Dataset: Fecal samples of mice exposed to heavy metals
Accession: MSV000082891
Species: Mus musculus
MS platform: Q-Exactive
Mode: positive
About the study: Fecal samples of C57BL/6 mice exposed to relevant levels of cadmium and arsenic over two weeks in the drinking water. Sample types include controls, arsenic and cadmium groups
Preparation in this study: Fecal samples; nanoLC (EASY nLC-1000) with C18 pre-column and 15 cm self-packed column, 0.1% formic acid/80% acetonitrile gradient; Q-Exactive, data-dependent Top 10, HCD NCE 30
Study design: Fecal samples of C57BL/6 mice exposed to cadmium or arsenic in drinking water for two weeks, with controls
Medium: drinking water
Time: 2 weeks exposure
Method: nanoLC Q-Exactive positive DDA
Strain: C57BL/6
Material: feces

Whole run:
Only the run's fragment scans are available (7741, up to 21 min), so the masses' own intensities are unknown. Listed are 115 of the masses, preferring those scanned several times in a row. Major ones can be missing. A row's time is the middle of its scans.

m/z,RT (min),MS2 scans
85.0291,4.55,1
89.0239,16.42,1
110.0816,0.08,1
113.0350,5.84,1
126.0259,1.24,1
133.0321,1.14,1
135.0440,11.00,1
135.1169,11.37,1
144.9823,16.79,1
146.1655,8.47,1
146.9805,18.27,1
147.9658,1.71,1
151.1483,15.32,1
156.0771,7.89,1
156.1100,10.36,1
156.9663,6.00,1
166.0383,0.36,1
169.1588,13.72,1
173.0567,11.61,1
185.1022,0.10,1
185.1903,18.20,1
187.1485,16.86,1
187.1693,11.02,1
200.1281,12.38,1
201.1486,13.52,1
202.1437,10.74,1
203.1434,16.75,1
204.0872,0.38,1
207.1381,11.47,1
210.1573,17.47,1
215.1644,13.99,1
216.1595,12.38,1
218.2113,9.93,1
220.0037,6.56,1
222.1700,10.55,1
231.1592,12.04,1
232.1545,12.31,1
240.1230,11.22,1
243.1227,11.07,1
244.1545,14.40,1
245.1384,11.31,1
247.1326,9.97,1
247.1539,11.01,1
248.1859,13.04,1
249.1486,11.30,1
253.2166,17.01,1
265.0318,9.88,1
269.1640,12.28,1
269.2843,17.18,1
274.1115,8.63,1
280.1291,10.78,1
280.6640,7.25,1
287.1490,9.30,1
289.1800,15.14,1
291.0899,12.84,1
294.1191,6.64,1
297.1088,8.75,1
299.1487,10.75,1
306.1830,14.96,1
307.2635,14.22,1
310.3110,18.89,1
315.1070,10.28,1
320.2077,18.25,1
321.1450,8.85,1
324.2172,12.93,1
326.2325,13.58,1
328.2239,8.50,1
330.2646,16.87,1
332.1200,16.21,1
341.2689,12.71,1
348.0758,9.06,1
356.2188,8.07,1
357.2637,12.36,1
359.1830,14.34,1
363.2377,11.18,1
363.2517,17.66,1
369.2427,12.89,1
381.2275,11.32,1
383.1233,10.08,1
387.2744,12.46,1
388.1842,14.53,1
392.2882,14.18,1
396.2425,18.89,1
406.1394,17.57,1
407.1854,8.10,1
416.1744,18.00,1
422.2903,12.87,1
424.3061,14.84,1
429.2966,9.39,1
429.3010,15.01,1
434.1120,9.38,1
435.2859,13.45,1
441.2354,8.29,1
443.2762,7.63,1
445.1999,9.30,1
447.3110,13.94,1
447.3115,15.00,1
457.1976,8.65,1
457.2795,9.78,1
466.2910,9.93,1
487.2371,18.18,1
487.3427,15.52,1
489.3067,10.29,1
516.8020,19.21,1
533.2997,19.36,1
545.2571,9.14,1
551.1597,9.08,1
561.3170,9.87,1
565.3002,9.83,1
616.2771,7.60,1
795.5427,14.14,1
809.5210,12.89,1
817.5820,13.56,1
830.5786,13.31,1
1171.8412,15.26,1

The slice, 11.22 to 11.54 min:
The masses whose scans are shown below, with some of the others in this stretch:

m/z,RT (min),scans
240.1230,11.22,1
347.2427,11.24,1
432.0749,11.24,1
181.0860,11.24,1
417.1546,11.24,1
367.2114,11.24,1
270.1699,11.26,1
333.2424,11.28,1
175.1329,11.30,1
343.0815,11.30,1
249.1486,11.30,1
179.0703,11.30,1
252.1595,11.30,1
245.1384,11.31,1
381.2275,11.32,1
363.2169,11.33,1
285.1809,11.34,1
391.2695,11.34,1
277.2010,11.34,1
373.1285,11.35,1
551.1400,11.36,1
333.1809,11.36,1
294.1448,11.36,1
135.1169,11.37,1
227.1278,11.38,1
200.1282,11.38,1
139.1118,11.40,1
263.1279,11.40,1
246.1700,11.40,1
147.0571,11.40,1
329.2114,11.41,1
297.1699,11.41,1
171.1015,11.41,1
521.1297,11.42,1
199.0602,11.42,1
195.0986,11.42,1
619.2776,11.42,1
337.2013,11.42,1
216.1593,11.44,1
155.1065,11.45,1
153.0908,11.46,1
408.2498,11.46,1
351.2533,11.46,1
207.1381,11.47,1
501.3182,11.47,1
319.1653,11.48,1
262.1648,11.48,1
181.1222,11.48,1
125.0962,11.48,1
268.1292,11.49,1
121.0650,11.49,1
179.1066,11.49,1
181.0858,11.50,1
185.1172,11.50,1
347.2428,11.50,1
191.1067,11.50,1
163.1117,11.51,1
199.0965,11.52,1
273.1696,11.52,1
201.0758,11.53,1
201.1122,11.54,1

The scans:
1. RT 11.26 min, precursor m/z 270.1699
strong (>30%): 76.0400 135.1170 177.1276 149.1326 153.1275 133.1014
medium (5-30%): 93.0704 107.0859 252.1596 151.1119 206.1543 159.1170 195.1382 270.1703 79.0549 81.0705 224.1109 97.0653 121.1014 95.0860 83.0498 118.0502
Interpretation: Ion C14H24NO4+, likely [M+H]+ of C14H23NO4; structure open. Class: Carboxylic acids and derivatives.
Assigned peaks: m/z 270.1703 C14H24NO4+ precursor; m/z 252.1596 C14H22NO3+ (loss of H2O); m/z 206.1543 C13H20NO+ (loss of CH2O2 + H2O); m/z 195.1382 C12H19O2+ (loss of C2H5NO2); m/z 177.1276 C12H17O+ (loss of C2H7NO3); m/z 159.1170 C12H15+; m/z 153.1275 C10H17O+; m/z 151.1119 C10H15O+; m/z 149.1326 C11H17+; m/z 135.1170 C10H15+; m/z 133.1014 C10H13+; m/z 121.1014 C9H13+; m/z 118.0502 C4H8NO3+; m/z 107.0859 C8H11+; m/z 97.0653 C6H9O+; m/z 95.0860 C7H11+; m/z 93.0704 C7H9+; m/z 83.0498 C5H7O+; m/z 81.0705 C6H9+; m/z 79.0549 C6H7+; m/z 76.0400 C2H6NO2+
Ranked candidates for C14H23NO4 [M+H]+: 0.12 CCCCCC1C(=O)CCC1CC(=O)NCC(=O)O (in silico); 0.88 other

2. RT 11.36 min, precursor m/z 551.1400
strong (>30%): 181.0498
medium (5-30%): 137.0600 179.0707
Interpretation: The ion is C25H27O14+.
Assigned peaks: m/z 181.0498 C9H9O4+; m/z 179.0707 C10H11O3+; m/z 137.0600 C8H9O2+

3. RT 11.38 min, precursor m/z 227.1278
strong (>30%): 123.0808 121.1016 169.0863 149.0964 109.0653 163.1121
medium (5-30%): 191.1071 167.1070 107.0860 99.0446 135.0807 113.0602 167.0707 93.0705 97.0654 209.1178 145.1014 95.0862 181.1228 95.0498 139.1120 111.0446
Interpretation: The ion is C12H19O4+.
Assigned peaks: m/z 209.1178 C12H17O3+ (loss of H2O); m/z 191.1071 C12H15O2+ (loss of 2 H2O); m/z 181.1228 C11H17O2+ (loss of CH2O2); m/z 169.0863 C9H13O3+ (loss of C3H6O); m/z 167.1070 C10H15O2+ (loss of C2H4O2); m/z 167.0707 C9H11O3+ (loss of C3H8O); m/z 163.1121 C11H15O+ (loss of CH2O2 + H2O); m/z 149.0964 C10H13O+ (loss of C2H6O3); m/z 145.1014 C11H13+; m/z 139.1120 C9H15O+ (loss of C3H4O3); m/z 135.0807 C9H11O+ (loss of C3H8O3); m/z 123.0808 C8H11O+; m/z 121.1016 C9H13+; m/z 113.0602 C6H9O2+; m/z 111.0446 C6H7O2+; m/z 109.0653 C7H9O+; m/z 107.0860 C8H11+; m/z 99.0446 C5H7O2+; m/z 97.0654 C6H9O+; m/z 95.0862 C7H11+; m/z 95.0498 C6H7O+; m/z 93.0705 C7H9+

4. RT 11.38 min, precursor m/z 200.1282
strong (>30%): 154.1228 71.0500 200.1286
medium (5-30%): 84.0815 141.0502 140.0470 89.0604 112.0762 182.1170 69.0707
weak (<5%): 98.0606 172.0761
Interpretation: The ion is C10H18NO3+.
Assigned peaks: m/z 200.1286 C10H18NO3+ precursor; m/z 154.1228 C9H16NO+ (loss of CH2O2); m/z 112.0762 C6H10NO+ (loss of C4H8O2); m/z 98.0606 C5H8NO+; m/z 89.0604 C4H9O2+; m/z 84.0815 C5H10N+; m/z 71.0500 C4H7O+; m/z 69.0707 C5H9+
Ranked candidates for C10H17NO3 [M+H]+: 0.15 CC(C)CC1=NC(C)(C(C)O)OC1=O; 0.85 other

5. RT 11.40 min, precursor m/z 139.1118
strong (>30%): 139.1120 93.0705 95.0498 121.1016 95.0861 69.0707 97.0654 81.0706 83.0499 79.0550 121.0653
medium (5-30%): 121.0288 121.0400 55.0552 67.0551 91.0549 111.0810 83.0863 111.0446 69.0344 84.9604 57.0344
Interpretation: The ion is C9H15O+.
Assigned peaks: m/z 139.1120 C9H15O+ precursor; m/z 121.1016 C9H13+ (loss of H2O); m/z 111.0810 C7H11O+ (loss of C2H4); m/z 97.0654 C6H9O+ (loss of C3H6); m/z 95.0861 C7H11+ (loss of C2H4O); m/z 95.0498 C6H7O+ (loss of C3H8); m/z 93.0705 C7H9+ (loss of C2H6O); m/z 91.0549 C7H7+; m/z 83.0863 C6H11+ (loss of C3H4O); m/z 83.0499 C5H7O+ (loss of C4H8); m/z 81.0706 C6H9+ (loss of C3H6O); m/z 79.0550 C6H7+ (loss of C3H8O); m/z 69.0707 C5H9+ (loss of C4H6O); m/z 69.0344 C4H5O+ (loss of C5H10); m/z 67.0551 C5H7+ (loss of C4H8O); m/z 57.0344 C3H5O+ (loss of C6H10); m/z 55.0552 C4H7+ (loss of C5H8O)

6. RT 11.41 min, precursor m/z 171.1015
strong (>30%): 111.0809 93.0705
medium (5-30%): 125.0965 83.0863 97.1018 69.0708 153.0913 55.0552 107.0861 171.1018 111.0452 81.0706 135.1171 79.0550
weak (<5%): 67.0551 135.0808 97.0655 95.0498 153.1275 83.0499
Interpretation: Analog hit: 6-[(2Z)-pent-2-en-1-yl]oxan-2-one | CCC=CCC1CCCC(=O)O1 | [M+H]+ | delta +1.9793 | +O -CH2. 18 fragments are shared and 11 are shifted. Ion C9H15O3+, neutral C9H14O3. The link is tentative.
Assigned peaks: m/z 171.1018 C9H15O3+ precursor; m/z 153.0913 C9H13O2+ (loss of H2O); m/z 135.0808 C9H11O+ (loss of 2 H2O); m/z 125.0965 C8H13O+ (loss of CH2O2); m/z 111.0809 C7H11O+ (loss of C2H4O2); m/z 111.0452 C6H7O2+ (loss of C3H8O); m/z 107.0861 C8H11+ (loss of CH2O2 + H2O); m/z 97.1018 C7H13+ (loss of C2H2O3); m/z 97.0655 C6H9O+ (loss of C3H6O2); m/z 95.0498 C6H7O+ (loss of C3H8O2); m/z 93.0705 C7H9+ (loss of C2H6O3); m/z 83.0863 C6H11+ (loss of C3H4O3); m/z 83.0499 C5H7O+ (loss of C4H8O2); m/z 81.0706 C6H9+ (loss of C3H6O3); m/z 79.0550 C6H7+ (loss of C3H8O3); m/z 69.0708 C5H9+; m/z 67.0551 C5H7+; m/z 55.0552 C4H7+

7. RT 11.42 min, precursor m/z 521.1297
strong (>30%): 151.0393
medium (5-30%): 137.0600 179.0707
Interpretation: Ion formula probably C24H25O13+.
Assigned peaks: m/z 179.0707 C10H11O3+; m/z 151.0393 C8H7O3+; m/z 137.0600 C8H9O2+

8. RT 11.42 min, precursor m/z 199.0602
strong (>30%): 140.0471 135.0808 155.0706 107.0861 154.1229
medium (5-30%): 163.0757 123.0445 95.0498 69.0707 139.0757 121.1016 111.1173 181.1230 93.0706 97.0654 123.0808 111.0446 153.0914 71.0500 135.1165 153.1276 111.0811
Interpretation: Ion C9H11O5+, likely [M+H]+ of C9H10O5; structure open.
Assigned peaks: m/z 155.0706 C8H11O3+ (loss of CO2); m/z 140.0471 C7H8O3+•; m/z 123.0445 C7H7O2+ (loss of C2H4O3); m/z 111.0811 C7H11O+ (loss of C2O4); m/z 111.0446 C6H7O2+ (loss of C3H4O3); m/z 97.0654 C6H9O+; m/z 95.0498 C6H7O+; m/z 93.0706 C7H9+; m/z 71.0500 C4H7O+; m/z 69.0707 C5H9+

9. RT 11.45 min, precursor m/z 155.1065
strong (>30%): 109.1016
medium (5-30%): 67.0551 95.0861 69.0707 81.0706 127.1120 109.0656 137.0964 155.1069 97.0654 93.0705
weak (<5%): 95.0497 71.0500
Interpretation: Ion C9H15O2+, likely [M+H]+ of C9H14O2; structure open.
Assigned peaks: m/z 155.1069 C9H15O2+ precursor; m/z 137.0964 C9H13O+ (loss of H2O); m/z 127.1120 C8H15O+ (loss of CO); m/z 109.1016 C8H13+ (loss of CH2O2); m/z 109.0656 C7H9O+ (loss of C2H6O); m/z 97.0654 C6H9O+ (loss of C3H6O); m/z 95.0861 C7H11+ (loss of C2H4O2); m/z 95.0497 C6H7O+ (loss of C3H8O); m/z 93.0705 C7H9+ (loss of C2H6O2); m/z 81.0706 C6H9+ (loss of C3H6O2); m/z 71.0500 C4H7O+ (loss of C5H8O); m/z 69.0707 C5H9+ (loss of C4H6O2); m/z 67.0551 C5H7+ (loss of C4H8O2)
Ranked candidates for C9H14O2 [M+H]+: 0.11 5-pent-1-enyloxolan-2-one, CCCC=CC1CCC(=O)O1; 0.89 other

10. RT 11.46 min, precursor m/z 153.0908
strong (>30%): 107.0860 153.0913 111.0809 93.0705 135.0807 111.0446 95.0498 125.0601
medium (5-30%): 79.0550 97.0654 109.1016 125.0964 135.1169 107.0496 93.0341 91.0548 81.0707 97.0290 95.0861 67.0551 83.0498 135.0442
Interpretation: The ion is C9H13O2+.
Assigned peaks: m/z 153.0913 C9H13O2+ precursor; m/z 135.0807 C9H11O+ (loss of H2O); m/z 125.0964 C8H13O+ (loss of CO); m/z 125.0601 C7H9O2+ (loss of C2H4); m/z 111.0809 C7H11O+ (loss of C2H2O); m/z 111.0446 C6H7O2+ (loss of C3H6); m/z 109.1016 C8H13+ (loss of CO2); m/z 107.0860 C8H11+ (loss of CH2O2); m/z 107.0496 C7H7O+ (loss of C2H6O); m/z 97.0654 C6H9O+ (loss of C3H4O); m/z 97.0290 C5H5O2+ (loss of C4H8); m/z 95.0861 C7H11+ (loss of C2H2O2); m/z 95.0498 C6H7O+ (loss of C3H6O); m/z 93.0705 C7H9+ (loss of C2H4O2); m/z 93.0341 C6H5O+ (loss of C3H8O); m/z 91.0548 C7H7+ (loss of C2H6O2); m/z 83.0498 C5H7O+ (loss of C4H6O); m/z 81.0707 C6H9+ (loss of C3H4O2); m/z 79.0550 C6H7+ (loss of C3H6O2); m/z 67.0551 C5H7+ (loss of C4H6O2)

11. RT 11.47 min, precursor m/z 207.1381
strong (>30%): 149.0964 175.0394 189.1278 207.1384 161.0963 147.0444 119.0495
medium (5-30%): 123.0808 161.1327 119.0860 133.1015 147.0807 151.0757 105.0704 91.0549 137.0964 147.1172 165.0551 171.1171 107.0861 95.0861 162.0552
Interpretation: The ion is C13H19O2+.
Assigned peaks: m/z 207.1384 C13H19O2+ precursor; m/z 189.1278 C13H17O+ (loss of H2O); m/z 171.1171 C13H15+ (loss of 2 H2O); m/z 161.1327 C12H17+ (loss of CH2O2); m/z 161.0963 C11H13O+ (loss of C2H6O); m/z 151.0757 C9H11O2+ (loss of C4H8); m/z 149.0964 C10H13O+ (loss of C3H6O); m/z 147.1172 C11H15+ (loss of C2H4O2); m/z 147.0807 C10H11O+ (loss of C3H8O); m/z 137.0964 C9H13O+ (loss of C4H6O); m/z 133.1015 C10H13+ (loss of C3H6O2); m/z 123.0808 C8H11O+ (loss of C5H8O); m/z 119.0860 C9H11+ (loss of C4H8O2); m/z 119.0495 C8H7O+ (loss of C5H12O); m/z 107.0861 C8H11+; m/z 105.0704 C8H9+; m/z 95.0861 C7H11+; m/z 91.0549 C7H7+

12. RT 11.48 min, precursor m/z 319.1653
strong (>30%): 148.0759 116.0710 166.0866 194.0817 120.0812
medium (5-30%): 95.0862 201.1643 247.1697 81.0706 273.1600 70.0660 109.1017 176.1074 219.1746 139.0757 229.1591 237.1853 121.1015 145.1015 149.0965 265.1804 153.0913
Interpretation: Ion C17H23N2O4+, likely [M+H]+ of C17H22N2O4; structure open. Class: Carboxylic acids and derivatives.
Assigned peaks: m/z 273.1600 C16H21N2O2+ (loss of CH2O2); m/z 247.1697 C16H23O2+ (loss of CN2O2); m/z 229.1591 C16H21O+ (loss of CH2N2O3); m/z 219.1746 C15H23O+ (loss of C2N2O3); m/z 201.1643 C15H21+; m/z 194.0817 C10H12NO3+; m/z 176.1074 C11H14NO+; m/z 166.0866 C9H12NO2+; m/z 153.0913 C9H13O2+; m/z 149.0965 C10H13O+; m/z 148.0759 C9H10NO+; m/z 145.1015 C11H13+; m/z 139.0757 C8H11O2+; m/z 121.1015 C9H13+; m/z 120.0812 C8H10N+; m/z 116.0710 C5H10NO2+; m/z 109.1017 C8H13+; m/z 95.0862 C7H11+; m/z 81.0706 C6H9+; m/z 70.0660 C4H8N+

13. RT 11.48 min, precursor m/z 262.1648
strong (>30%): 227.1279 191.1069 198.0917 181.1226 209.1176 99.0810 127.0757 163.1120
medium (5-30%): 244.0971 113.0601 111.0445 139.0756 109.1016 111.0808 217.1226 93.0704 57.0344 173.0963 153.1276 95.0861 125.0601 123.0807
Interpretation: Ion C12H24NO5+, likely [M+NH4]+ of C12H20O5; structure open.
Assigned peaks: m/z 227.1279 C12H19O4+ (loss of H2O + NH3); m/z 209.1176 C12H17O3+ (loss of 2 H2O + NH3); m/z 191.1069 C12H15O2+; m/z 181.1226 C11H17O2+; m/z 173.0963 C12H13O+; m/z 163.1120 C11H15O+; m/z 153.1276 C10H17O+; m/z 139.0756 C8H11O2+; m/z 127.0757 C7H11O2+; m/z 125.0601 C7H9O2+; m/z 123.0807 C8H11O+; m/z 113.0601 C6H9O2+; m/z 111.0808 C7H11O+; m/z 111.0445 C6H7O2+; m/z 109.1016 C8H13+; m/z 99.0810 C6H11O+; m/z 95.0861 C7H11+; m/z 93.0704 C7H9+; m/z 57.0344 C3H5O+

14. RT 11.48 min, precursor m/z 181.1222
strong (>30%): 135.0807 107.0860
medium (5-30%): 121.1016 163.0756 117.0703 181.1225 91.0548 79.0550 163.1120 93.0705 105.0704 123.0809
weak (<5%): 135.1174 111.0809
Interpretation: The ion is C11H17O2+.
Assigned peaks: m/z 181.1225 C11H17O2+ precursor; m/z 163.1120 C11H15O+ (loss of H2O); m/z 135.1174 C10H15+ (loss of CH2O2); m/z 135.0807 C9H11O+ (loss of C2H6O); m/z 123.0809 C8H11O+ (loss of C3H6O); m/z 121.1016 C9H13+ (loss of C2H4O2); m/z 117.0703 C9H9+; m/z 111.0809 C7H11O+ (loss of C4H6O); m/z 107.0860 C8H11+ (loss of C3H6O2); m/z 105.0704 C8H9+ (loss of C3H8O2); m/z 93.0705 C7H9+ (loss of C4H8O2); m/z 91.0548 C7H7+ (loss of C4H10O2); m/z 79.0550 C6H7+

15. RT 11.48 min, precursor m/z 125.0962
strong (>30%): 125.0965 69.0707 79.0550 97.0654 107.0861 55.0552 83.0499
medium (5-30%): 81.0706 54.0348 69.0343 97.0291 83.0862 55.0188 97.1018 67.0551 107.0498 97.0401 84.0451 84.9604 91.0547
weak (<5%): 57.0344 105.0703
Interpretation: The ion is C8H13O+.
Assigned peaks: m/z 125.0965 C8H13O+ precursor; m/z 107.0861 C8H11+ (loss of H2O); m/z 97.1018 C7H13+ (loss of CO); m/z 97.0654 C6H9O+ (loss of C2H4); m/z 91.0547 C7H7+; m/z 83.0862 C6H11+ (loss of C2H2O); m/z 83.0499 C5H7O+ (loss of C3H6); m/z 81.0706 C6H9+ (loss of C2H4O); m/z 79.0550 C6H7+ (loss of C2H6O); m/z 69.0707 C5H9+ (loss of C3H4O); m/z 69.0343 C4H5O+ (loss of C4H8); m/z 67.0551 C5H7+ (loss of C3H6O); m/z 57.0344 C3H5O+ (loss of C5H8); m/z 55.0552 C4H7+ (loss of C4H6O); m/z 55.0188 C3H3O+ (loss of C5H10)

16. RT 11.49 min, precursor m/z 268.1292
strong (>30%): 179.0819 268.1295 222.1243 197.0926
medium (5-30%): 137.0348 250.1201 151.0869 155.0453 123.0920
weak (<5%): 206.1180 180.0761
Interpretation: Ion C12H18N3O4+, likely [M+H]+ of C12H17N3O4; structure open.
Assigned peaks: m/z 268.1295 C12H18N3O4+ precursor; m/z 250.1201 C12H16N3O3+ (loss of H2O); m/z 222.1243 C11H16N3O2+ (loss of CH2O2); m/z 197.0926 C9H13N2O3+ (loss of C3H5NO); m/z 179.0819 C9H11N2O2+ (loss of C3H7NO2); m/z 155.0453 C6H7N2O3+; m/z 151.0869 C8H11N2O+; m/z 137.0348 C6H5N2O2+; m/z 123.0920 C7H11N2+

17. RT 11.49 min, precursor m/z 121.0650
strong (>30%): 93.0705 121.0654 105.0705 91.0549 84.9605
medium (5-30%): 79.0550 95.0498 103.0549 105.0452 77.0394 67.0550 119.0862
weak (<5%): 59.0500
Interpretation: The ion is C8H9O+.
Assigned peaks: m/z 121.0654 C8H9O+ precursor; m/z 103.0549 C8H7+ (loss of H2O); m/z 95.0498 C6H7O+ (loss of C2H2); m/z 93.0705 C7H9+ (loss of CO); m/z 91.0549 C7H7+ (loss of CH2O); m/z 79.0550 C6H7+ (loss of C2H2O); m/z 77.0394 C6H5+ (loss of C2H4O); m/z 67.0550 C5H7+ (loss of C3H2O)

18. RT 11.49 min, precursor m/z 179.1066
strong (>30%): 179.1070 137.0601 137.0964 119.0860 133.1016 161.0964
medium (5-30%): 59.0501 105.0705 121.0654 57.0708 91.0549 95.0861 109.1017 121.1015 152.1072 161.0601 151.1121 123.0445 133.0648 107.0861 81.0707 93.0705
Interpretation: The ion is C11H15O2+.
Assigned peaks: m/z 179.1070 C11H15O2+ precursor; m/z 161.0964 C11H13O+ (loss of H2O); m/z 151.1121 C10H15O+ (loss of CO); m/z 137.0964 C9H13O+ (loss of C2H2O); m/z 137.0601 C8H9O2+ (loss of C3H6); m/z 133.1016 C10H13+ (loss of CH2O2); m/z 133.0648 C9H9O+ (loss of C2H6O); m/z 123.0445 C7H7O2+ (loss of C4H8); m/z 121.1015 C9H13+ (loss of C2H2O2); m/z 121.0654 C8H9O+ (loss of C3H6O); m/z 119.0860 C9H11+ (loss of C2H4O2); m/z 109.1017 C8H13+ (loss of C3H2O2); m/z 107.0861 C8H11+ (loss of C3H4O2); m/z 105.0705 C8H9+ (loss of C3H6O2); m/z 95.0861 C7H11+ (loss of C4H4O2); m/z 93.0705 C7H9+ (loss of C4H6O2); m/z 91.0549 C7H7+ (loss of C4H8O2); m/z 81.0707 C6H9+ (loss of C5H6O2); m/z 59.0501 C3H7O+; m/z 57.0708 C4H9+

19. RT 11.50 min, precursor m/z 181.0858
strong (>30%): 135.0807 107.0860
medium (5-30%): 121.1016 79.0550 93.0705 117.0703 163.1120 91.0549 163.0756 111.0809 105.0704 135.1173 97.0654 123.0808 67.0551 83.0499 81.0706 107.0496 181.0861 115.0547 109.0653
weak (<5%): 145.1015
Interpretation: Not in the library, but it fragments like 2-(hydroxymethyl)benzoic acid (O=C(O)c1ccccc1CO) offset by +28.0313 = +C2H4. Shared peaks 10, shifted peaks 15. That gives C10H12O3 ([M+H]+). The scaffold is a hypothesis.
Assigned peaks: m/z 181.0861 C10H13O3+ precursor; m/z 163.0756 C10H11O2+ (loss of H2O); m/z 135.0807 C9H11O+ (loss of CH2O2); m/z 123.0808 C8H11O+ (loss of C2H2O2); m/z 111.0809 C7H11O+ (loss of C3H2O2); m/z 109.0653 C7H9O+ (loss of C3H4O2); m/z 107.0860 C8H11+ (loss of C2H2O3); m/z 107.0496 C7H7O+ (loss of C3H6O2); m/z 97.0654 C6H9O+ (loss of C4H4O2); m/z 93.0705 C7H9+ (loss of C3H4O3); m/z 91.0549 C7H7+ (loss of C3H6O3); m/z 83.0499 C5H7O+ (loss of C5H6O2); m/z 81.0706 C6H9+; m/z 79.0550 C6H7+; m/z 67.0551 C5H7+

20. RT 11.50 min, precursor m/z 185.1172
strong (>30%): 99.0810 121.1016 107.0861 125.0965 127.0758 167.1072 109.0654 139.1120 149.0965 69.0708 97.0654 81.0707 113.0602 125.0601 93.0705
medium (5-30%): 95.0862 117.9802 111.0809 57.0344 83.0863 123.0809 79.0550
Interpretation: Ion C10H17O3+, likely [M+H]+ of C10H16O3; structure open.
Assigned peaks: m/z 167.1072 C10H15O2+ (loss of H2O); m/z 149.0965 C10H13O+ (loss of 2 H2O); m/z 139.1120 C9H15O+ (loss of CH2O2); m/z 127.0758 C7H11O2+ (loss of C3H6O); m/z 125.0965 C8H13O+ (loss of C2H4O2); m/z 125.0601 C7H9O2+ (loss of C3H8O); m/z 123.0809 C8H11O+ (loss of C2H6O2); m/z 121.1016 C9H13+ (loss of CH2O2 + H2O); m/z 113.0602 C6H9O2+ (loss of C4H8O); m/z 111.0809 C7H11O+ (loss of C3H6O2); m/z 109.0654 C7H9O+ (loss of C3H8O2); m/z 107.0861 C8H11+ (loss of C2H6O3); m/z 99.0810 C6H11O+ (loss of C4H6O2); m/z 97.0654 C6H9O+ (loss of C4H8O2); m/z 95.0862 C7H11+ (loss of C3H6O3); m/z 93.0705 C7H9+ (loss of C3H8O3); m/z 83.0863 C6H11+; m/z 81.0707 C6H9+; m/z 79.0550 C6H7+; m/z 69.0708 C5H9+; m/z 57.0344 C3H5O+

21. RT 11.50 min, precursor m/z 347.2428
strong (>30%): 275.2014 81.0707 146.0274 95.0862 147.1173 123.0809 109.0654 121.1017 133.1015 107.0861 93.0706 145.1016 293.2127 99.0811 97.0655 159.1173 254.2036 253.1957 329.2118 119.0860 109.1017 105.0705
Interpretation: Ion C18H35O6+, likely [M+H]+ of C18H34O6; structure open. Class: Fatty Acyls.
Assigned peaks: m/z 293.2127 C18H29O3+ (loss of 3 H2O); m/z 275.2014 C18H27O2+; m/z 159.1173 C12H15+; m/z 147.1173 C11H15+; m/z 145.1016 C11H13+; m/z 133.1015 C10H13+; m/z 123.0809 C8H11O+; m/z 121.1017 C9H13+; m/z 119.0860 C9H11+; m/z 109.1017 C8H13+; m/z 109.0654 C7H9O+; m/z 107.0861 C8H11+; m/z 105.0705 C8H9+; m/z 99.0811 C6H11O+; m/z 97.0655 C6H9O+; m/z 95.0862 C7H11+; m/z 93.0706 C7H9+; m/z 81.0707 C6H9+

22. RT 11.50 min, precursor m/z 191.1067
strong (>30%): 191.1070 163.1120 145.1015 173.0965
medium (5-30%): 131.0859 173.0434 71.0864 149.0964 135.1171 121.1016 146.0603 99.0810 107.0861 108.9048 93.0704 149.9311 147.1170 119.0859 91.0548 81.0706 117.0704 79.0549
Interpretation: The ion is C12H15O2+.
Assigned peaks: m/z 191.1070 C12H15O2+ precursor; m/z 173.0965 C12H13O+ (loss of H2O); m/z 163.1120 C11H15O+ (loss of CO); m/z 149.0964 C10H13O+ (loss of C2H2O); m/z 147.1170 C11H15+ (loss of CO2); m/z 145.1015 C11H13+ (loss of CH2O2); m/z 135.1171 C10H15+ (loss of C2O2); m/z 131.0859 C10H11+ (loss of C2H4O2); m/z 121.1016 C9H13+ (loss of C3H2O2); m/z 119.0859 C9H11+ (loss of C3H4O2); m/z 117.0704 C9H9+ (loss of C3H6O2); m/z 107.0861 C8H11+ (loss of C4H4O2); m/z 99.0810 C6H11O+ (loss of C6H4O); m/z 93.0704 C7H9+ (loss of C5H6O2); m/z 91.0548 C7H7+; m/z 81.0706 C6H9+; m/z 79.0549 C6H7+; m/z 71.0864 C5H11+

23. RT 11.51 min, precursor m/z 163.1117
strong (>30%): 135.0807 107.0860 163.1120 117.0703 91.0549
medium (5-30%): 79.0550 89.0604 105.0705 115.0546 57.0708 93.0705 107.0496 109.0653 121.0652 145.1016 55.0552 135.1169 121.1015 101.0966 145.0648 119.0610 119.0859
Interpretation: The ion is C11H15O+.
Assigned peaks: m/z 163.1120 C11H15O+ precursor; m/z 145.1016 C11H13+ (loss of H2O); m/z 135.1169 C10H15+ (loss of CO); m/z 135.0807 C9H11O+ (loss of C2H4); m/z 121.1015 C9H13+ (loss of C2H2O); m/z 121.0652 C8H9O+ (loss of C3H6); m/z 119.0859 C9H11+ (loss of C2H4O); m/z 117.0703 C9H9+ (loss of C2H6O); m/z 115.0546 C9H7+; m/z 109.0653 C7H9O+ (loss of C4H6); m/z 107.0860 C8H11+ (loss of C3H4O); m/z 107.0496 C7H7O+ (loss of C4H8); m/z 105.0705 C8H9+ (loss of C3H6O); m/z 93.0705 C7H9+ (loss of C4H6O); m/z 91.0549 C7H7+ (loss of C4H8O); m/z 79.0550 C6H7+ (loss of C5H8O); m/z 57.0708 C4H9+; m/z 55.0552 C4H7+

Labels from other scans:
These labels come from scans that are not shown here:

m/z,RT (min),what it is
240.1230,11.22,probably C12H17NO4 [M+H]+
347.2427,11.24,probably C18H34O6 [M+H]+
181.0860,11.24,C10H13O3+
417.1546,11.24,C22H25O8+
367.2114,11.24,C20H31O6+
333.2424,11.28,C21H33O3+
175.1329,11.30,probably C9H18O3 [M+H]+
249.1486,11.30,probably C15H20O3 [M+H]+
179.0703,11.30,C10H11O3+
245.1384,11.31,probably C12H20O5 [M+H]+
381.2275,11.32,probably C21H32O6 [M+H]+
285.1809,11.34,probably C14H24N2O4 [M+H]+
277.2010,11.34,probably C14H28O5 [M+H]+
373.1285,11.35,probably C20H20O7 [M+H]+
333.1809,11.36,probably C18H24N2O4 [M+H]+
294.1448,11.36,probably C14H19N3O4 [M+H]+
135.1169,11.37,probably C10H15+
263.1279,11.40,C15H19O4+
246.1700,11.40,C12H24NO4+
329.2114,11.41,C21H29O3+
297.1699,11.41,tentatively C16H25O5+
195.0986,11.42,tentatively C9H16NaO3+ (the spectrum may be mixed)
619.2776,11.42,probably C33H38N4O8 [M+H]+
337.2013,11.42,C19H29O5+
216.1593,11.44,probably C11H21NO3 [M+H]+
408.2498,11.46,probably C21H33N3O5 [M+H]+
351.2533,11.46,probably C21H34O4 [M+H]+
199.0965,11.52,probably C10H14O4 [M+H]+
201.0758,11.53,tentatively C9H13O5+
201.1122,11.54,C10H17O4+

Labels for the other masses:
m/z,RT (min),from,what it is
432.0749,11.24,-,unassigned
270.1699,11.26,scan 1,probably C14H23NO4 [M+H]+
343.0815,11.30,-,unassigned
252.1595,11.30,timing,probably [M+H-H2O]+ of the molecule that gives 270.1699 (C14H23NO4)
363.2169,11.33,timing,probably [M+H-H2O]+ of the molecule that gives 381.2275 (C21H32O6)
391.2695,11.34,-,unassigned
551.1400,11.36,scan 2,C25H27O14+
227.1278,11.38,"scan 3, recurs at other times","C12H19O4+ (perhaps background, or a peak's tail)"
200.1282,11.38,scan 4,C10H18NO3+
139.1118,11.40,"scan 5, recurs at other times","C9H15O+ (perhaps background, or a peak's tail)"
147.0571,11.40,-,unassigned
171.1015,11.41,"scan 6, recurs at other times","probably C9H14O3 [M+H]+ (perhaps background, or a peak's tail)"
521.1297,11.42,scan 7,tentatively C24H25O13+
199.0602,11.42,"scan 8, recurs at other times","probably C9H10O5 [M+H]+ (perhaps background, or a peak's tail)"
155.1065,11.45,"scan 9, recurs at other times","probably C9H14O2 [M+H]+ (perhaps background, or a peak's tail)"
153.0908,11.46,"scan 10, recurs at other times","C9H13O2+ (perhaps background, or a peak's tail)"
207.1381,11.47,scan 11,C13H19O2+
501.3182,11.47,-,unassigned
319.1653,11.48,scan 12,probably C17H22N2O4 [M+H]+
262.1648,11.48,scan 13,probably C12H20O5 [M+NH4]+
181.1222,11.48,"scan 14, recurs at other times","C11H17O2+ (perhaps background, or a peak's tail)"
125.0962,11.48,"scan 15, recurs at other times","C8H13O+ (perhaps background, or a peak's tail)"
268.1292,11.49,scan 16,probably C12H17N3O4 [M+H]+
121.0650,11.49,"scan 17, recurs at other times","C8H9O+ (perhaps background, or a peak's tail)"
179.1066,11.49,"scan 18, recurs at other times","C11H15O2+ (perhaps background, or a peak's tail)"
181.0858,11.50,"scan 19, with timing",probably [M+H-H2O]+ of the molecule that gives 199.0965 (C10H14O4)
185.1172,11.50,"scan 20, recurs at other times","probably C10H16O3 [M+H]+ (perhaps background, or a peak's tail)"
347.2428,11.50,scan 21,probably C18H34O6 [M+H]+
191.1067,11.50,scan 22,C12H15O2+
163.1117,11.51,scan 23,C11H15O+
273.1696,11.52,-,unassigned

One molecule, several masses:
- At 11.26 min, 2 masses probably come from one molecule, C14H23NO4: 270.1699 [M+H]+ and 252.1595 [M+H-H2O]+.
- At 11.32 min, 2 masses probably come from one molecule, C21H32O6: 381.2275 [M+H]+ and 363.2169 [M+H-H2O]+.
- At 11.52 min, 2 masses probably come from one molecule, C10H14O4: 199.0965 [M+H]+ and 181.0858 [M+H-H2O]+.